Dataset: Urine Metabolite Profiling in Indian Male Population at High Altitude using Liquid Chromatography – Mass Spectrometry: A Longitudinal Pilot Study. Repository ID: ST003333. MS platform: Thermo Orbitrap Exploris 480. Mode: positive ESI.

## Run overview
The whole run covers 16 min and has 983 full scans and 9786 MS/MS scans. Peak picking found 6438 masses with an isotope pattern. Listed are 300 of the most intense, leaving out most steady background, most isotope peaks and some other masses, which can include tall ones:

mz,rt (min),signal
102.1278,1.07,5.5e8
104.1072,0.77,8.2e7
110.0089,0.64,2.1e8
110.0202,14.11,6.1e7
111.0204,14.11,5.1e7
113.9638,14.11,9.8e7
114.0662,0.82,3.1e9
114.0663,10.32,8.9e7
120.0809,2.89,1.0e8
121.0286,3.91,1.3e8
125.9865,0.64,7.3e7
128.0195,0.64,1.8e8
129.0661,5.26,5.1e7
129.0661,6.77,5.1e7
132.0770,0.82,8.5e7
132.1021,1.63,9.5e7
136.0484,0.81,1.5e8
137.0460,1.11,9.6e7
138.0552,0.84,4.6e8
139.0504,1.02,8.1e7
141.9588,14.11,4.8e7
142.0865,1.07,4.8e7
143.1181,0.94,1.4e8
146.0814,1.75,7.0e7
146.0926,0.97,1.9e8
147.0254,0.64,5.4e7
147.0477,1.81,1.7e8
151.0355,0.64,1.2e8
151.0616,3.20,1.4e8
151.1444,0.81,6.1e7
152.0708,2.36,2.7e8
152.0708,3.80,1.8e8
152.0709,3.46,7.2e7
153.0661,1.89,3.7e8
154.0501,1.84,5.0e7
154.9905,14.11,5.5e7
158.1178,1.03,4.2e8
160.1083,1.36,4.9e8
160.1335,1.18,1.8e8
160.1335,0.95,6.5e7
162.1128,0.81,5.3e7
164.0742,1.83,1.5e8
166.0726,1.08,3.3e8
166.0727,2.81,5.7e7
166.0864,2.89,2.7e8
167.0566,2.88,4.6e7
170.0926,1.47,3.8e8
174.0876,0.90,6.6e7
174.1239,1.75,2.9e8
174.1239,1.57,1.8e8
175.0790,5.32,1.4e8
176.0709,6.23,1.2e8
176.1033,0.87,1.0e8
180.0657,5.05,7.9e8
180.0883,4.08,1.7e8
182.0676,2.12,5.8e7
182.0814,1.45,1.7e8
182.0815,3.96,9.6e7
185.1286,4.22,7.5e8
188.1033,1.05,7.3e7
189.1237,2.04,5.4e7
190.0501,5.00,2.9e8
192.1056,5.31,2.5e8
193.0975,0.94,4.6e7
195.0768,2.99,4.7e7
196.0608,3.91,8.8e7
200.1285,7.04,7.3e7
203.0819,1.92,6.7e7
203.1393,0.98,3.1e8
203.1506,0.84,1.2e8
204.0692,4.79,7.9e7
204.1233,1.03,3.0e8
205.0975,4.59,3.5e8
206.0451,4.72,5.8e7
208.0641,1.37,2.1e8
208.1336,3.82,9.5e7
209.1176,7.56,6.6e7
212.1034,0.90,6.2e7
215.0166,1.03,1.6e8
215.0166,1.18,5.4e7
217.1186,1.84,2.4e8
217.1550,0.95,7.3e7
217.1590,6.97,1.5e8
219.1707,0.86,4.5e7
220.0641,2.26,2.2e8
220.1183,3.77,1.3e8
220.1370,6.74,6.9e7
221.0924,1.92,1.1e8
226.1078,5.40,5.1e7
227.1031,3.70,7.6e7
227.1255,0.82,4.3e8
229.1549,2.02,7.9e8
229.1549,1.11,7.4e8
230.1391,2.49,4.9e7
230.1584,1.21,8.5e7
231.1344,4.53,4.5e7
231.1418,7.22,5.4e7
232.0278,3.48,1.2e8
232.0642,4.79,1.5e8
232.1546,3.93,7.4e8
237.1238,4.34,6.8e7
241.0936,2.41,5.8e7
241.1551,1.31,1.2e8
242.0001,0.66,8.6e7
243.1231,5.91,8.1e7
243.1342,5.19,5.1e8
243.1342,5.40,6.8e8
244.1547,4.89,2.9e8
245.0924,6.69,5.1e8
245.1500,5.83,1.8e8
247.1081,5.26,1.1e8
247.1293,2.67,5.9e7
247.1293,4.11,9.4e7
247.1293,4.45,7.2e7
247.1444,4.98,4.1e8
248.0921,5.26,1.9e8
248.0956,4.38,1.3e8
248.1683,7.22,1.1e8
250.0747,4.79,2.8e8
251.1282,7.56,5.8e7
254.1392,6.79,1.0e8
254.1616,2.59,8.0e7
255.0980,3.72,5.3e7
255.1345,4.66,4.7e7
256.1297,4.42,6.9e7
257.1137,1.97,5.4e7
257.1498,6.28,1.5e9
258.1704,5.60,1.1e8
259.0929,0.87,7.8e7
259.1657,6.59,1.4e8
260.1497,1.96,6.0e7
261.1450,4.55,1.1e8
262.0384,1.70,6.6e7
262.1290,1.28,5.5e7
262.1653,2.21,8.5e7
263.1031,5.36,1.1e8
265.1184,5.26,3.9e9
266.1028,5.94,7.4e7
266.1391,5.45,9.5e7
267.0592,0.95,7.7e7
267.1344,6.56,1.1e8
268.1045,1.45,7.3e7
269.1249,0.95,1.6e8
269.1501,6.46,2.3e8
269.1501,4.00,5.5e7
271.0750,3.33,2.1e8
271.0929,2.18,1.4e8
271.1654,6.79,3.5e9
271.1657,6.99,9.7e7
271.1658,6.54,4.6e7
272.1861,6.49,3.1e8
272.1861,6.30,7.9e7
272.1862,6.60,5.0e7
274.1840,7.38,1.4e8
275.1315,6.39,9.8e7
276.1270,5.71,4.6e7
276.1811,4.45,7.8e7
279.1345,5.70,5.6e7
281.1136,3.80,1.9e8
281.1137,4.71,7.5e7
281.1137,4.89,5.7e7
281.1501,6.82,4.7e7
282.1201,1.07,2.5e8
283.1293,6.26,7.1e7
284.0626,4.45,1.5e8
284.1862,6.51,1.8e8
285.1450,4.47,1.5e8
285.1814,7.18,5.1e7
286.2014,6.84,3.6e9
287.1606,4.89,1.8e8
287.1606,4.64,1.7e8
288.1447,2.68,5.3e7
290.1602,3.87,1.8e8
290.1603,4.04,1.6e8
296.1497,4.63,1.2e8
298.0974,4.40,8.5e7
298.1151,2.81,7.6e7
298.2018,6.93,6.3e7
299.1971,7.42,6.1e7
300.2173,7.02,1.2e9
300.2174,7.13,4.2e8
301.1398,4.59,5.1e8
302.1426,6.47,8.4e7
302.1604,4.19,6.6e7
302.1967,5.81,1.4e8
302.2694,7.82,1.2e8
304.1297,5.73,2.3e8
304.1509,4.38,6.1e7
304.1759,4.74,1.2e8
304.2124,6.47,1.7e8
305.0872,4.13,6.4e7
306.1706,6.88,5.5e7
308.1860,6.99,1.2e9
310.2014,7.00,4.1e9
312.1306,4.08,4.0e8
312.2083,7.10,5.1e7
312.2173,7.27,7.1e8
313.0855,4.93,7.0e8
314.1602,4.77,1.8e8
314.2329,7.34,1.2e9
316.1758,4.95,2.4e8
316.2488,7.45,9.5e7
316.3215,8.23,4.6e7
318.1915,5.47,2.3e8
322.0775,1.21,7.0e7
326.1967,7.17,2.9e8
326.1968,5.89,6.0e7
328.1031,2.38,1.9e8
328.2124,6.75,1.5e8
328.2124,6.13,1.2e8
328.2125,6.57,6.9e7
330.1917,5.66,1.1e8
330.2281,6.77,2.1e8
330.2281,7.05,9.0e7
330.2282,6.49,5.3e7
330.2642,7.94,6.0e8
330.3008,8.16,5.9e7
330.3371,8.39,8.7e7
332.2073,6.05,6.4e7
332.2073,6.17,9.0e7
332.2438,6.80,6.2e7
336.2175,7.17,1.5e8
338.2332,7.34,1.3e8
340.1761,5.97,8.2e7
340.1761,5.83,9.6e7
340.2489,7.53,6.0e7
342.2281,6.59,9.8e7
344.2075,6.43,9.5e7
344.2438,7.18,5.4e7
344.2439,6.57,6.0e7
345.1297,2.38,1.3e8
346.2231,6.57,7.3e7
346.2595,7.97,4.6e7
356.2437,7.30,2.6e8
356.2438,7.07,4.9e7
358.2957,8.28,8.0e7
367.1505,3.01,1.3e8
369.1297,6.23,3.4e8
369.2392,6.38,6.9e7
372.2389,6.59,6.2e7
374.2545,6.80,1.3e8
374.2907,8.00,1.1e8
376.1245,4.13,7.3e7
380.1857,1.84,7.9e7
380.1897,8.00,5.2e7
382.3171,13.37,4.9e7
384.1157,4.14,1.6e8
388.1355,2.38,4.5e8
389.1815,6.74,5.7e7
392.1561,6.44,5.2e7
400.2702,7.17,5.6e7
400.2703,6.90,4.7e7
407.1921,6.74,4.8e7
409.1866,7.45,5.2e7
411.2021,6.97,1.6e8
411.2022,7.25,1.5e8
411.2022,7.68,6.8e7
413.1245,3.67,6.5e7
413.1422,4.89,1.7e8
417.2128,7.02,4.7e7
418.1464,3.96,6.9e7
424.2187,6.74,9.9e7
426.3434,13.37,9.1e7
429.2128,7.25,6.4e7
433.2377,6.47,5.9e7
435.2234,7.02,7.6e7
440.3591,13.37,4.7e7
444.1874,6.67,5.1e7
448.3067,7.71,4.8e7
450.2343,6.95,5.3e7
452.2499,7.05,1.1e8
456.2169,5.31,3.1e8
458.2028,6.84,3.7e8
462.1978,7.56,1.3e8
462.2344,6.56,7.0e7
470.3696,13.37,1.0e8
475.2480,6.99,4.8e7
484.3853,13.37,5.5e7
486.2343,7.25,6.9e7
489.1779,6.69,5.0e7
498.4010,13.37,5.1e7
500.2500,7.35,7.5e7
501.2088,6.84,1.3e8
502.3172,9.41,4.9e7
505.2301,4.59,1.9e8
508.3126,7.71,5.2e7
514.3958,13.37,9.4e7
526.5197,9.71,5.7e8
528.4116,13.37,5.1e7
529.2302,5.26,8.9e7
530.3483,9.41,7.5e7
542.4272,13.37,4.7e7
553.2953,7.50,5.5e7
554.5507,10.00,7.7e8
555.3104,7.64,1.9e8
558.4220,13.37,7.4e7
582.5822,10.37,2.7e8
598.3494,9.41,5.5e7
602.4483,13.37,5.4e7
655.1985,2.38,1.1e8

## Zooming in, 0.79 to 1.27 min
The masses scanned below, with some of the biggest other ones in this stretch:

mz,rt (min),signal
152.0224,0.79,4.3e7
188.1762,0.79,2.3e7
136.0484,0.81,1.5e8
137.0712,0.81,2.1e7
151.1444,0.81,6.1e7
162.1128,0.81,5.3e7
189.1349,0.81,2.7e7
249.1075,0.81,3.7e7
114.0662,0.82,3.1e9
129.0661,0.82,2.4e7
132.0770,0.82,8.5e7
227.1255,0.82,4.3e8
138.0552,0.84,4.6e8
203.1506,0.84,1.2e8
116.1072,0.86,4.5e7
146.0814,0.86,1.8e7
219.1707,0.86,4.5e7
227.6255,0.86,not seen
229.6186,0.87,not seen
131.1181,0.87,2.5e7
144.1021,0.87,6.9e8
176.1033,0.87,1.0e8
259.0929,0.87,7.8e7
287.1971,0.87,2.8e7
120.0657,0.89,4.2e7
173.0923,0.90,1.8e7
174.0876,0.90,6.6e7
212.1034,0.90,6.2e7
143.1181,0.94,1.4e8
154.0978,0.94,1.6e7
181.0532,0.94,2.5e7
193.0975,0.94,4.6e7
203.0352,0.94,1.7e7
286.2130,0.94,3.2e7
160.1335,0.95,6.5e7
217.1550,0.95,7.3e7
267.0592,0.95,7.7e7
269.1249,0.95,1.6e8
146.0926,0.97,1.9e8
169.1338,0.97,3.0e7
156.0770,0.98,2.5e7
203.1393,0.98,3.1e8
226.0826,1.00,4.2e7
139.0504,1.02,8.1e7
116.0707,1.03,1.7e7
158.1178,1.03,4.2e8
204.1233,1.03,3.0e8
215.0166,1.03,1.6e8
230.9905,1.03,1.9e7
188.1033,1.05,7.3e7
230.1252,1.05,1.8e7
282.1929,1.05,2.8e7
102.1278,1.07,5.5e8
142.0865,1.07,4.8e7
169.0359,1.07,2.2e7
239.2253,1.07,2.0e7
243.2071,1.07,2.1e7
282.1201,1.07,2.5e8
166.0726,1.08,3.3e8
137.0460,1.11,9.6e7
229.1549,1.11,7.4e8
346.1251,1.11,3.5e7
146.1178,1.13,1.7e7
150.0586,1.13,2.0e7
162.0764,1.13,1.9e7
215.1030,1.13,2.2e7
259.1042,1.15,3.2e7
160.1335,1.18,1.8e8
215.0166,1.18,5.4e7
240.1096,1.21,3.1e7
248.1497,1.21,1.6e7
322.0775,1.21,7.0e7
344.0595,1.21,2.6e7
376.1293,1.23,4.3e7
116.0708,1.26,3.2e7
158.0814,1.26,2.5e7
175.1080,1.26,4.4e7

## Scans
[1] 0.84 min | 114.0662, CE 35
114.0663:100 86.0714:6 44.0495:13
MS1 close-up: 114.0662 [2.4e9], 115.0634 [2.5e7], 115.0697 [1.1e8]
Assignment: Composition C4H8N3O+; not identified further. May be an in-source fragment.
Peak assignments: 44.0495 = C2H6N+ (loss of C2H2N2O) | 86.0714 = C3H8N3+ (loss of CO) | 114.0663 = precursor

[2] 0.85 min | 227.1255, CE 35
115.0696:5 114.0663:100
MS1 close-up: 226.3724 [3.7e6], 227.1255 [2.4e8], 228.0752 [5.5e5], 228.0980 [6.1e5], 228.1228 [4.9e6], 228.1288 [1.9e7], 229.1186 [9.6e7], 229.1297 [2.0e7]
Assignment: Appears at about the same time as scan 1, and together they fit one molecule, C4H7N3O, as [M+H]+ there and [2M+H]+ here. So this ion is probably C8H15N6O2+.
Peak assignments: 114.0663 = C4H8N3O+

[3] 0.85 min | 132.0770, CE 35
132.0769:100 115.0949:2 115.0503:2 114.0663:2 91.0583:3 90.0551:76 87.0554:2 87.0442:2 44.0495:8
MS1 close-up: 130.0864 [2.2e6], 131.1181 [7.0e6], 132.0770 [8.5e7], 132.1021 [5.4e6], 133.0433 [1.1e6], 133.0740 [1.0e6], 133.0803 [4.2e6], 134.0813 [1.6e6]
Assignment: Putatively Creatine (C4H9N3O2, [M+H]+): CN(CC(=O)O)C(=N)N.
Peak assignments: 44.0495 = C2H6N+ (loss of C2H4N2O2) | 87.0554 = C3H7N2O+ (loss of CH3NO) | 90.0551 = C3H8NO2+ (loss of CH2N2) | 114.0663 = C4H8N3O+ (loss of H2O) | 115.0503 = C4H7N2O2+ (loss of NH3) | 132.0769 = precursor

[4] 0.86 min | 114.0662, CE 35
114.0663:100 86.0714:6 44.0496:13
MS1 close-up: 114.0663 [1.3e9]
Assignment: Elutes with scan 3, and together they fit one molecule, C4H9N3O2, as [M+H]+ there and [M+H-H2O]+ here. The ion is then C4H8N3O+.
Peak assignments: 44.0496 = C2H6N+ (loss of C2H2N2O) | 86.0714 = C3H8N3+ (loss of CO) | 114.0663 = precursor

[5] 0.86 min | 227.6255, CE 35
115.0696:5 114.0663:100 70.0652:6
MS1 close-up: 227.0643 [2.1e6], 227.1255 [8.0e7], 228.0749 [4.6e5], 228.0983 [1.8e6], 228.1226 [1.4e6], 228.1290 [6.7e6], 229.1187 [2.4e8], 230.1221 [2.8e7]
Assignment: No formula scored well. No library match.

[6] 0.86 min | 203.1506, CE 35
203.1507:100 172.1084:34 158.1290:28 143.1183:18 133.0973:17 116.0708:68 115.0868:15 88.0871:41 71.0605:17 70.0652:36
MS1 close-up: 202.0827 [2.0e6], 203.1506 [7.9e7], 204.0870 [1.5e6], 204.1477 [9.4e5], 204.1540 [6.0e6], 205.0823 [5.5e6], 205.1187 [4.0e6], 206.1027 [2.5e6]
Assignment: Formula C8H18N4O2, ion [M+H]+. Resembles Symmetric dimethylarginine (CN=C(NC)NCCCC(N)C(=O)O) but not peak for peak; possibly an isomer. Could also be N,N-dimethylarginine (CN(C)C(N)=NCCCC(N)C(=O)O).
Peak assignments: 70.0652 = C4H8N+ | 71.0605 = C3H7N2+ | 88.0871 = C3H10N3+ | 115.0868 = C5H11N2O+ (loss of C3H8N2O) | 116.0708 = C5H10NO2+ (loss of C3H9N3) | 133.0973 = C5H13N2O2+ (loss of C3H6N2) | 158.1290 = C7H16N3O+ (loss of CH3NO) | 172.1084 = C7H14N3O2+ (loss of CH5N) | 203.1507 = precursor

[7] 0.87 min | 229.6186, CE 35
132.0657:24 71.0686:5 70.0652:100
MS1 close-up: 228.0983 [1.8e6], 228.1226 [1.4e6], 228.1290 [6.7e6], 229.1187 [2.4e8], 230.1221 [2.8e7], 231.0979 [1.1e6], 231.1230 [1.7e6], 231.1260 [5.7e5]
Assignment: No formula scored well. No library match.

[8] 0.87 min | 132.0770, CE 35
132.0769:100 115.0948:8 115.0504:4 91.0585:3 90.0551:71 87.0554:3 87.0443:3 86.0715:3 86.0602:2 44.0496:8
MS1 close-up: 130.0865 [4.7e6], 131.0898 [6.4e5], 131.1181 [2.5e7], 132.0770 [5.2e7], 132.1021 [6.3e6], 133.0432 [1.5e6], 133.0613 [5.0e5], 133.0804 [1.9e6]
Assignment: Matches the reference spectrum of Creatine. Formula C4H9N3O2, ion [M+H]+, structure CN(CC(=O)O)C(=N)N.
Peak assignments: 44.0496 = C2H6N+ (loss of C2H4N2O2) | 87.0554 = C3H7N2O+ (loss of CH3NO) | 90.0551 = C3H8NO2+ (loss of CH2N2) | 115.0504 = C4H7N2O2+ (loss of NH3) | 132.0769 = precursor

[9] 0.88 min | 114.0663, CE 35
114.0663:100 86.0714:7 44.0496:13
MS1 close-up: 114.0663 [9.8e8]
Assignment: Appears at about the same time as scan 3, and the two masses fit one molecule, C4H9N3O2, as [M+H]+ there and [M+H-H2O]+ here. That would make the ion C4H8N3O+.
Peak assignments: 44.0496 = C2H6N+ (loss of C2H2N2O) | 86.0714 = C3H8N3+ (loss of CO) | 114.0663 = precursor

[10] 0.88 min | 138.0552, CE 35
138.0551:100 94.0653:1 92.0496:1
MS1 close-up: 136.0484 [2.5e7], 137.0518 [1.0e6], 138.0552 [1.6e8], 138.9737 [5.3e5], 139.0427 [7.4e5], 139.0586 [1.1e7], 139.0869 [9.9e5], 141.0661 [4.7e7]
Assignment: Composition C7H8NO2+; not identified further.
Peak assignments: 92.0496 = C6H6N+ (loss of CH2O2) | 94.0653 = C6H8N+ (loss of CO2) | 138.0551 = precursor

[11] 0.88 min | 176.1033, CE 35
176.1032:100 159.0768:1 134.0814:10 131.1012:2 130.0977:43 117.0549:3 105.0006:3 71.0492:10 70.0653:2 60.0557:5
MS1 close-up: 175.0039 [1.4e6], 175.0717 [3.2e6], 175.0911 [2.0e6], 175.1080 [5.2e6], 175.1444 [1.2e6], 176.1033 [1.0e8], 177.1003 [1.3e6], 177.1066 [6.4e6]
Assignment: [M+H]+ of C6H13N3O3; best candidate, uncertain: 5-Guanidino-2-hydroxypentanoic acid, N=C(N)NCCCC(O)C(=O)O.
Chance of each structure for C6H13N3O3 [M+H]+: 5-Guanidino-2-hydroxypentanoic acid, N=C(N)NCCCC(O)C(=O)O (60%) | none of these (40%)
Peak assignments: 71.0492 = C4H7O+ | 117.0549 = C5H9O3+ (loss of CH5N3) | 130.0977 = C5H12N3O+ (loss of CH2O2) | 134.0814 = C5H12NO3+ (loss of CH2N2) | 176.1032 = precursor

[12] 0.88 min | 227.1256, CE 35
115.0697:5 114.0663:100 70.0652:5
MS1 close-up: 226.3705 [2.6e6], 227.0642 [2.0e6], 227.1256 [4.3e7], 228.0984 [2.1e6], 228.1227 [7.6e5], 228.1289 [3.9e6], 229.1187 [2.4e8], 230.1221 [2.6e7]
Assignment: Appears at about the same time as scan 1, and the two masses fit one molecule, C4H7N3O, as [M+H]+ there and [2M+H]+ here. So this ion is probably C8H15N6O2+.
Peak assignments: 70.0652 = C4H8N+ | 114.0663 = C4H8N3O+

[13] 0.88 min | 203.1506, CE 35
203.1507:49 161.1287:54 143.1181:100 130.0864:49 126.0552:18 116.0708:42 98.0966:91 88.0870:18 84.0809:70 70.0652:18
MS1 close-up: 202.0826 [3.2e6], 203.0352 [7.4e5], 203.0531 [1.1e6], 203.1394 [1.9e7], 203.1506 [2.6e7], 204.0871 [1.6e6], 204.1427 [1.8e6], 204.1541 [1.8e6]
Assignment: C8H19N4O2+; most likely C8H18N4O2 as [M+H]+. No structure assigned. Likely class: Carboxylic acids and derivatives.
Peak assignments: 70.0652 = C4H8N+ | 84.0809 = C5H10N+ | 88.0870 = C3H10N3+ | 98.0966 = C6H12N+ | 116.0708 = C5H10NO2+ (loss of C3H9N3) | 130.0864 = C6H12NO2+ (loss of C2H7N3) | 143.1181 = C7H15N2O+ (loss of CH4N2O) | 161.1287 = C7H17N2O2+ (loss of CH2N2) | 203.1507 = precursor

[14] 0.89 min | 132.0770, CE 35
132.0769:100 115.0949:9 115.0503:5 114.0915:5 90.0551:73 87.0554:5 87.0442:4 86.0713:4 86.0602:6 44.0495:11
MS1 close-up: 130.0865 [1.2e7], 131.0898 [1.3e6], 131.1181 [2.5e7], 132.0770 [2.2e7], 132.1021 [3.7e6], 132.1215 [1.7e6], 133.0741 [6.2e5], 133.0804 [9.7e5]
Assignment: [M+H]+ of C4H9N3O2. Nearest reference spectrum Creatine, CN(CC(=O)O)C(=N)N; the fit is partial, so an isomer is as likely.
Peak assignments: 44.0495 = C2H6N+ (loss of C2H4N2O2) | 87.0554 = C3H7N2O+ (loss of CH3NO) | 90.0551 = C3H8NO2+ (loss of CH2N2) | 115.0503 = C4H7N2O2+ (loss of NH3) | 132.0769 = precursor

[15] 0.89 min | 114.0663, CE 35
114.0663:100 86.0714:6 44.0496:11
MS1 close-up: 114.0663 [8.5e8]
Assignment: Comes out with scan 3, and the two masses fit one molecule, C4H9N3O2, as [M+H]+ there and [M+H-H2O]+ here. That would make the ion C4H8N3O+.
Peak assignments: 44.0496 = C2H6N+ (loss of C2H2N2O) | 86.0714 = C3H8N3+ (loss of CO) | 114.0663 = precursor

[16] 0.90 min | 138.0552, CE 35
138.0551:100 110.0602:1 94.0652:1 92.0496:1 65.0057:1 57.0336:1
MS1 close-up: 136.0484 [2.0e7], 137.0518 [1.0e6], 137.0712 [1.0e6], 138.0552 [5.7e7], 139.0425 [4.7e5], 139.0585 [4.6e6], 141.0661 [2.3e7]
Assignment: Composition C7H8NO2+; not identified further.
Peak assignments: 57.0336 = C3H5O+ (loss of C4H3NO) | 92.0496 = C6H6N+ (loss of CH2O2) | 94.0652 = C6H8N+ (loss of CO2) | 110.0602 = C6H8NO+ (loss of CO) | 138.0551 = precursor

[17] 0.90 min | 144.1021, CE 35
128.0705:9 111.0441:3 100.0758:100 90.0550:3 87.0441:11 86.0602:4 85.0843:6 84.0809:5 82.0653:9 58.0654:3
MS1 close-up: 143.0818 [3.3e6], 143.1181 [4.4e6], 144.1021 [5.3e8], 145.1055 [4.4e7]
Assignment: Composition C7H14NO2+; not identified further.
Peak assignments: 82.0653 = C5H8N+ (loss of C2H6O2) | 84.0809 = C5H10N+ (loss of C2H4O2) | 86.0602 = C4H8NO+ (loss of C3H6O) | 87.0441 = C4H7O2+ (loss of C3H7N) | 100.0758 = C5H10NO+ (loss of C2H4O) | 128.0705 = C6H10NO2+ (loss of CH4)

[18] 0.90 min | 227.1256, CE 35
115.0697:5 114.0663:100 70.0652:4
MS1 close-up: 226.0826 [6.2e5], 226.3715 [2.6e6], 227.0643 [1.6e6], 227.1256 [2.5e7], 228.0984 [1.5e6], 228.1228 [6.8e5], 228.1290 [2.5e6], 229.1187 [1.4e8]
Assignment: Comes out with scan 1, and together they fit one molecule, C4H7N3O, as [M+H]+ there and [2M+H]+ here. So this ion is probably C8H15N6O2+.
Peak assignments: 70.0652 = C4H8N+ | 114.0663 = C4H8N3O+

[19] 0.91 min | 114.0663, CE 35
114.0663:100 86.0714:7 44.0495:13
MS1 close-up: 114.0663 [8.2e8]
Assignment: Appears at about the same time as scan 3, and together they fit one molecule, C4H9N3O2, as [M+H]+ there and [M+H-H2O]+ here. So this ion is probably C4H8N3O+.
Peak assignments: 44.0495 = C2H6N+ (loss of C2H2N2O) | 86.0714 = C3H8N3+ (loss of CO) | 114.0663 = precursor

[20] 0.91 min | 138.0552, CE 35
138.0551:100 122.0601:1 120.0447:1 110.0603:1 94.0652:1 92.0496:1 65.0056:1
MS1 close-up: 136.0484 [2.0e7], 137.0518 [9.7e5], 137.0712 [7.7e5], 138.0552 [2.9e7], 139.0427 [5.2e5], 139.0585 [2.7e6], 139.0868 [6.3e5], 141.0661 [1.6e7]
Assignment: Composition C7H8NO2+; not identified further.
Peak assignments: 92.0496 = C6H6N+ (loss of CH2O2) | 94.0652 = C6H8N+ (loss of CO2) | 110.0603 = C6H8NO+ (loss of CO) | 120.0447 = C7H6NO+ (loss of H2O) | 138.0551 = precursor

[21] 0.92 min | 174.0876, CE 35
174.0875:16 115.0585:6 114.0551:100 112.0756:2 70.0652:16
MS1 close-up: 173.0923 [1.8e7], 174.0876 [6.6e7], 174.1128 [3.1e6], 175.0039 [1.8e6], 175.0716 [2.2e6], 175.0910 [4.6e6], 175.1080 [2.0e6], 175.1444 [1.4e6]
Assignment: [M+H]+ of C6H11N3O3; best candidate, uncertain: 2-oxoarginine, N=C(N)NCCCC(=O)C(=O)O. Likely class: Carboxylic acids and derivatives.
Chance of each structure for C6H11N3O3 [M+H]+: 2-oxoarginine, N=C(N)NCCCC(=O)C(=O)O (70%) | none of these (30%)
Peak assignments: 70.0652 = C4H8N+ | 114.0551 = C5H8NO2+ (loss of CH4N2O) | 174.0875 = precursor

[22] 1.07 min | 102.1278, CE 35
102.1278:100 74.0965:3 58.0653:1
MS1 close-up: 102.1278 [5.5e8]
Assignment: C6H16N+; most likely C6H15N as [M+H]+. No structure assigned.
Chance of each structure for C6H15N [M+H]+: Triethylamine, CCN(CC)CC (45%) | none of these (55%)
Peak assignments: 58.0653 = C3H8N+ (loss of C3H8) | 74.0965 = C4H12N+ (loss of C2H4) | 102.1278 = precursor

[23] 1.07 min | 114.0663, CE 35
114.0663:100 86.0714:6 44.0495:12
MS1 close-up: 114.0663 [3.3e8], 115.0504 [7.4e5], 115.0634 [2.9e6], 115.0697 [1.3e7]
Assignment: This mass peaks at the same time as that of scan 3, and the two masses fit one molecule, C4H9N3O2, as [M+H]+ there and [M+H-H2O]+ here. Without that clue: Tentatively Creatinine, CN1CC(=O)NC1=N or a related isomer (C4H7N3O, [M+H]+).
Chance of each structure for C4H7N3O [M+H]+: Creatinine, CN1CC(=O)NC1=N (42%) | none of these (58%)
Peak assignments: 44.0495 = C2H6N+ (loss of C2H2N2O) | 86.0714 = C3H8N3+ (loss of CO) | 114.0663 = precursor

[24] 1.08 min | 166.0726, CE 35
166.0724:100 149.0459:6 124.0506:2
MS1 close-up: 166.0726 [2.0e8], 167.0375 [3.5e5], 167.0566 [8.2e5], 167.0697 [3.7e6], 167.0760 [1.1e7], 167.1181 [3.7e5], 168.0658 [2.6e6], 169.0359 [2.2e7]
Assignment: C6H8N5O+; most likely C6H7N5O as [M+H]+. No structure assigned.
Chance of each structure for C6H7N5O [M+H]+: 7-MeG, Cn1cnc2nc(N)nc(O)c21 (36%) | 9-Methylguanine, Cn1cnc2c(O)nc(N)nc21 (12%) | none of these (52%)
Peak assignments: 124.0506 = C5H6N3O+ (loss of CH2N2) | 149.0459 = C6H5N4O+ (loss of NH3) | 166.0724 = precursor

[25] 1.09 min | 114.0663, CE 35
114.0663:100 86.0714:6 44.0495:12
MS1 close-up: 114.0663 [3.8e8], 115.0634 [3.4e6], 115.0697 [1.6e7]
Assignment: This mass peaks at the same time as that of scan 3, and the two masses fit one molecule, C4H9N3O2, as [M+H]+ there and [M+H-H2O]+ here. From this scan alone: Likely Creatinine, CN1CC(=O)NC1=N (C4H7N3O, [M+H]+).
Chance of each structure for C4H7N3O [M+H]+: Creatinine, CN1CC(=O)NC1=N (85%) | none of these (15%)
Peak assignments: 44.0495 = C2H6N+ (loss of C2H2N2O) | 86.0714 = C3H8N3+ (loss of CO) | 114.0663 = precursor

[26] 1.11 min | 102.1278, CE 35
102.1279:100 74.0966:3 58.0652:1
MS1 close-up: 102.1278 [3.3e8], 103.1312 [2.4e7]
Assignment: C6H16N+; most likely C6H15N as [M+H]+. No structure assigned.
Chance of each structure for C6H15N [M+H]+: Triethylamine, CCN(CC)CC (45%) | none of these (55%)
Peak assignments: 58.0652 = C3H8N+ (loss of C3H8) | 74.0966 = C4H12N+ (loss of C2H4) | 102.1279 = precursor

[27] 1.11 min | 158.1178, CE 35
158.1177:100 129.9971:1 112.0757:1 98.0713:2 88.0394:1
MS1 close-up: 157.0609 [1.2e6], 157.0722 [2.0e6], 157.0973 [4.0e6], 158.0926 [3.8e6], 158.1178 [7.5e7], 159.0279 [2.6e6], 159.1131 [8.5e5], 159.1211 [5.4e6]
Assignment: C8H16NO2+; most likely C8H15NO2 as [M+H]+. No structure assigned.

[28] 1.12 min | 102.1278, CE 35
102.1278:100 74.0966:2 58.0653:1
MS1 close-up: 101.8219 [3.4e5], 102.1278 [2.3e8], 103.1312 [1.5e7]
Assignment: C6H16N+; most likely C6H15N as [M+H]+. No structure assigned. Likely class: Organonitrogen compounds.
Chance of each structure for C6H15N [M+H]+: Triethylamine, CCN(CC)CC (45%) | none of these (55%)
Peak assignments: 58.0653 = C3H8N+ (loss of C3H8) | 74.0966 = C4H12N+ (loss of C2H4) | 102.1278 = precursor

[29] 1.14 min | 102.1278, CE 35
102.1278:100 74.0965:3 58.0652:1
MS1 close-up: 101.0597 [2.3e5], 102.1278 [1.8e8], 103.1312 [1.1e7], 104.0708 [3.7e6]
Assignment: C6H16N+; most likely C6H15N as [M+H]+. No structure assigned.
Chance of each structure for C6H15N [M+H]+: Triethylamine, CCN(CC)CC (45%) | none of these (55%)
Peak assignments: 58.0652 = C3H8N+ (loss of C3H8) | 74.0965 = C4H12N+ (loss of C2H4) | 102.1278 = precursor

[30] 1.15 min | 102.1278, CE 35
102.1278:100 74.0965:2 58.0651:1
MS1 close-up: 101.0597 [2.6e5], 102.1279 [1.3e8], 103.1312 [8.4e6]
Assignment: C6H16N+; most likely C6H15N as [M+H]+. No structure assigned.
Chance of each structure for C6H15N [M+H]+: Triethylamine, CCN(CC)CC (45%) | none of these (55%)
Peak assignments: 58.0651 = C3H8N+ (loss of C3H8) | 74.0965 = C4H12N+ (loss of C2H4) | 102.1278 = precursor

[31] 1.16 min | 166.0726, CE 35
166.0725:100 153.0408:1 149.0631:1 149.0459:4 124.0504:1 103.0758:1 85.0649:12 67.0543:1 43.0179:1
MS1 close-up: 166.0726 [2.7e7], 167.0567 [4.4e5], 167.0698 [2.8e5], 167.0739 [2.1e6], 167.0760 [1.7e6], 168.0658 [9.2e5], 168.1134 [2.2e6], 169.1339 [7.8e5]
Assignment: C6H8N5O+; most likely C6H7N5O as [M+H]+. No structure assigned.

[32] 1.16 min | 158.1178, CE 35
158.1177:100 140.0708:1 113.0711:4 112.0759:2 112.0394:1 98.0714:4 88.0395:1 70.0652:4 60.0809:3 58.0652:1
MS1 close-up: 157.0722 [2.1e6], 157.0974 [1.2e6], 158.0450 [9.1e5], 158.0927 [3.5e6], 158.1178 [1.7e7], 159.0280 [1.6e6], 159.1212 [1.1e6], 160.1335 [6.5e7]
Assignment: Best ion formula, uncertain: C8H16NO2+.
Peak assignments: 58.0652 = C3H8N+ | 60.0809 = C3H10N+ (loss of C5H6O2) | 70.0652 = C4H8N+ (loss of C4H8O2) | 88.0395 = C3H6NO2+ (loss of C5H10) | 112.0759 = C6H10NO+ (loss of C2H6O) | 158.1177 = precursor

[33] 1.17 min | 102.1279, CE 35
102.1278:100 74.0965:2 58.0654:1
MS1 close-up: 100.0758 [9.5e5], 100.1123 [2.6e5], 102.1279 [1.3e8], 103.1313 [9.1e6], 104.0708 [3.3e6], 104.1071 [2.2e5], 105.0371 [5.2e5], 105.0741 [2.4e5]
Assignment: C6H16N+; most likely C6H15N as [M+H]+. No structure assigned. Likely class: Organonitrogen compounds.
Chance of each structure for C6H15N [M+H]+: Triethylamine, CCN(CC)CC (45%) | none of these (55%)
Peak assignments: 58.0654 = C3H8N+ (loss of C3H8) | 74.0965 = C4H12N+ (loss of C2H4) | 102.1278 = precursor

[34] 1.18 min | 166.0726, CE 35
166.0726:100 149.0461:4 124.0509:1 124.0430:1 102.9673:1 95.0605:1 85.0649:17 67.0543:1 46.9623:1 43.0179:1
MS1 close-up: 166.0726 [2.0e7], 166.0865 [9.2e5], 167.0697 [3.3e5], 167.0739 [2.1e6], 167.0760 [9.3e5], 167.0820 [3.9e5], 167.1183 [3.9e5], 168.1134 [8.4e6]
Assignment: C6H8N5O+; most likely C6H7N5O as [M+H]+. No structure assigned.

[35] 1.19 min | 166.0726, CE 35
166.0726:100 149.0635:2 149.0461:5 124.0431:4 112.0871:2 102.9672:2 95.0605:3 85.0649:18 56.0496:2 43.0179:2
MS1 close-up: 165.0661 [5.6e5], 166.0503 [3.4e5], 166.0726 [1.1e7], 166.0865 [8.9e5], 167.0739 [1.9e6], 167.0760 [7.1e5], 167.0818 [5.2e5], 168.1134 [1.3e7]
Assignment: C6H8N5O+; most likely C6H7N5O as [M+H]+. No structure assigned.

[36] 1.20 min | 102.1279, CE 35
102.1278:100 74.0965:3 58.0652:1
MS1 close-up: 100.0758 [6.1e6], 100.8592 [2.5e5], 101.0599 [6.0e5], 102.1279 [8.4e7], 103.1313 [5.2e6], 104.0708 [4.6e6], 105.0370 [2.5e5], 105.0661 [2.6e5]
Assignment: C6H16N+; most likely C6H15N as [M+H]+. No structure assigned.
Chance of each structure for C6H15N [M+H]+: Triethylamine, CCN(CC)CC (45%) | none of these (55%)
Peak assignments: 58.0652 = C3H8N+ (loss of C3H8) | 74.0965 = C4H12N+ (loss of C2H4) | 102.1278 = precursor

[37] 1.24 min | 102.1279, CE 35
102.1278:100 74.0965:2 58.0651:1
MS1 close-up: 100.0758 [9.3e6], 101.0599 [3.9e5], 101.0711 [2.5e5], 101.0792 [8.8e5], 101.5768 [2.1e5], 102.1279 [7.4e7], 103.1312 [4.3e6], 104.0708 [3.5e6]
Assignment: C6H16N+; most likely C6H15N as [M+H]+. No structure assigned.
Chance of each structure for C6H15N [M+H]+: Triethylamine, CCN(CC)CC (45%) | none of these (55%)
Peak assignments: 58.0651 = C3H8N+ (loss of C3H8) | 74.0965 = C4H12N+ (loss of C2H4) | 102.1278 = precursor

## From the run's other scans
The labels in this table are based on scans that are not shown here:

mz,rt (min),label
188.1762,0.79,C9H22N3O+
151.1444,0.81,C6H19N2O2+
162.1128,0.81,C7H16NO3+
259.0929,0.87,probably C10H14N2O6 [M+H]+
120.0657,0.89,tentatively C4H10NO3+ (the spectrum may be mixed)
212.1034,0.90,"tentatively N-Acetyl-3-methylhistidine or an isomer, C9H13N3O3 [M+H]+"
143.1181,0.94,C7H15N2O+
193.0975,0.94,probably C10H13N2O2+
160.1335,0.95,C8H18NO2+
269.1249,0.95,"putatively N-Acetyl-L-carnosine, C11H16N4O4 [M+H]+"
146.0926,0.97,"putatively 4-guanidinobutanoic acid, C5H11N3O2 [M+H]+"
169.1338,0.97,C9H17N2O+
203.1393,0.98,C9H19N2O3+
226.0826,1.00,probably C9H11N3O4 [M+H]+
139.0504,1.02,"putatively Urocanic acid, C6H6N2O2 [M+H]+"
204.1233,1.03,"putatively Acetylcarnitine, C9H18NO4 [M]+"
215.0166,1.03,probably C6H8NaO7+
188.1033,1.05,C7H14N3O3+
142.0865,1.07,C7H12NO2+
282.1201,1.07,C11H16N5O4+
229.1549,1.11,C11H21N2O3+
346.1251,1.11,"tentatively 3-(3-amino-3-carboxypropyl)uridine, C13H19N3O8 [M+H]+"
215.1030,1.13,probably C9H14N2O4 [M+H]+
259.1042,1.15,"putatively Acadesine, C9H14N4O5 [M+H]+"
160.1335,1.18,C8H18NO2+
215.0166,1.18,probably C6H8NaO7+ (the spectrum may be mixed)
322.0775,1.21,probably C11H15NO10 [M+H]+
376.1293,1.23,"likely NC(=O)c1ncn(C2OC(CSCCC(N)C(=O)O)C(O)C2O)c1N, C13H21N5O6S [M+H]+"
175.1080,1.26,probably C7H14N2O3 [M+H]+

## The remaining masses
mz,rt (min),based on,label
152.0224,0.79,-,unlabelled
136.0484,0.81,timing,probably [M+Na]+ of the molecule that gives 114.0662 (likely Creatinine)
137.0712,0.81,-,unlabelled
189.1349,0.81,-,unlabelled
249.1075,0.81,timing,probably [2M+Na]+ of the molecule that gives 114.0662 (likely Creatinine)
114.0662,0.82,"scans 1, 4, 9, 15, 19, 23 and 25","likely Creatinine, C4H7N3O [M+H]+"
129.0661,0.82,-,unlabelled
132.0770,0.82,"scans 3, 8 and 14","putatively Creatine, C4H9N3O2 [M+H]+"
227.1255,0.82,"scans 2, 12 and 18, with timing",probably [2M+H]+ of the molecule that gives 114.0662 (likely Creatinine)
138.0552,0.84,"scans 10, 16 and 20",C7H8NO2+
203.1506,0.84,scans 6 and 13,"tentatively Symmetric dimethylarginine or an isomer, C8H18N4O2 [M+H]+"
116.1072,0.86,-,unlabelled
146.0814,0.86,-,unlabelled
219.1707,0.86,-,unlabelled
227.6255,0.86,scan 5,unlabelled
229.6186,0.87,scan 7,unlabelled
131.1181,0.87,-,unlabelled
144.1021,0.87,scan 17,C7H14NO2+
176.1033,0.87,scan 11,"tentatively 5-Guanidino-2-hydroxypentanoic acid, C6H13N3O3 [M+H]+"
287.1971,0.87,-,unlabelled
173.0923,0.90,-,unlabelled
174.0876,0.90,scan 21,"tentatively 2-oxoarginine, C6H11N3O3 [M+H]+"
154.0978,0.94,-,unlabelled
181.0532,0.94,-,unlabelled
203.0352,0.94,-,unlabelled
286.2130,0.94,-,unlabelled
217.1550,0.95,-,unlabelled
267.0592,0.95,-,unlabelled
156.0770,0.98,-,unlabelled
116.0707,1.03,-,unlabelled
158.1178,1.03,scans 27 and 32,probably C8H15NO2 [M+H]+
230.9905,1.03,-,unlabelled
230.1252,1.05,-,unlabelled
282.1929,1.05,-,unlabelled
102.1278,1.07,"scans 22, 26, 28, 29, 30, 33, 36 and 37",probably C6H15N [M+H]+
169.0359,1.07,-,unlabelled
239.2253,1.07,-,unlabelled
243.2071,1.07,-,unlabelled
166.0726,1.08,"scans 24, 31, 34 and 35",probably C6H7N5O [M+H]+
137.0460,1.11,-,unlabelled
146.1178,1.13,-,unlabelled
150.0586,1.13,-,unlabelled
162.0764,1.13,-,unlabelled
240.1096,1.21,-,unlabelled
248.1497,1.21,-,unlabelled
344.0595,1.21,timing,probably [M+Na]+ of the molecule that gives 322.0775 (C11H15NO10)
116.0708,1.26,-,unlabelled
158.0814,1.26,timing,probably [M+H-NH3]+ of the molecule that gives 175.1080 (C7H14N2O3)

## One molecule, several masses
- At 0.82 min, 4 masses probably come from one molecule, likely Creatinine (C4H7N3O): 114.0662 [M+H]+, 136.0484 [M+Na]+, 227.1255 [2M+H]+ and 249.1075 [2M+Na]+.
- At 1.21 min, 2 masses probably come from one molecule, C11H15NO10: 322.0775 [M+H]+ and 344.0595 [M+Na]+.
- At 1.26 min, 2 masses probably come from one molecule, C7H14N2O3: 175.1080 [M+H]+ and 158.0814 [M+H-NH3]+.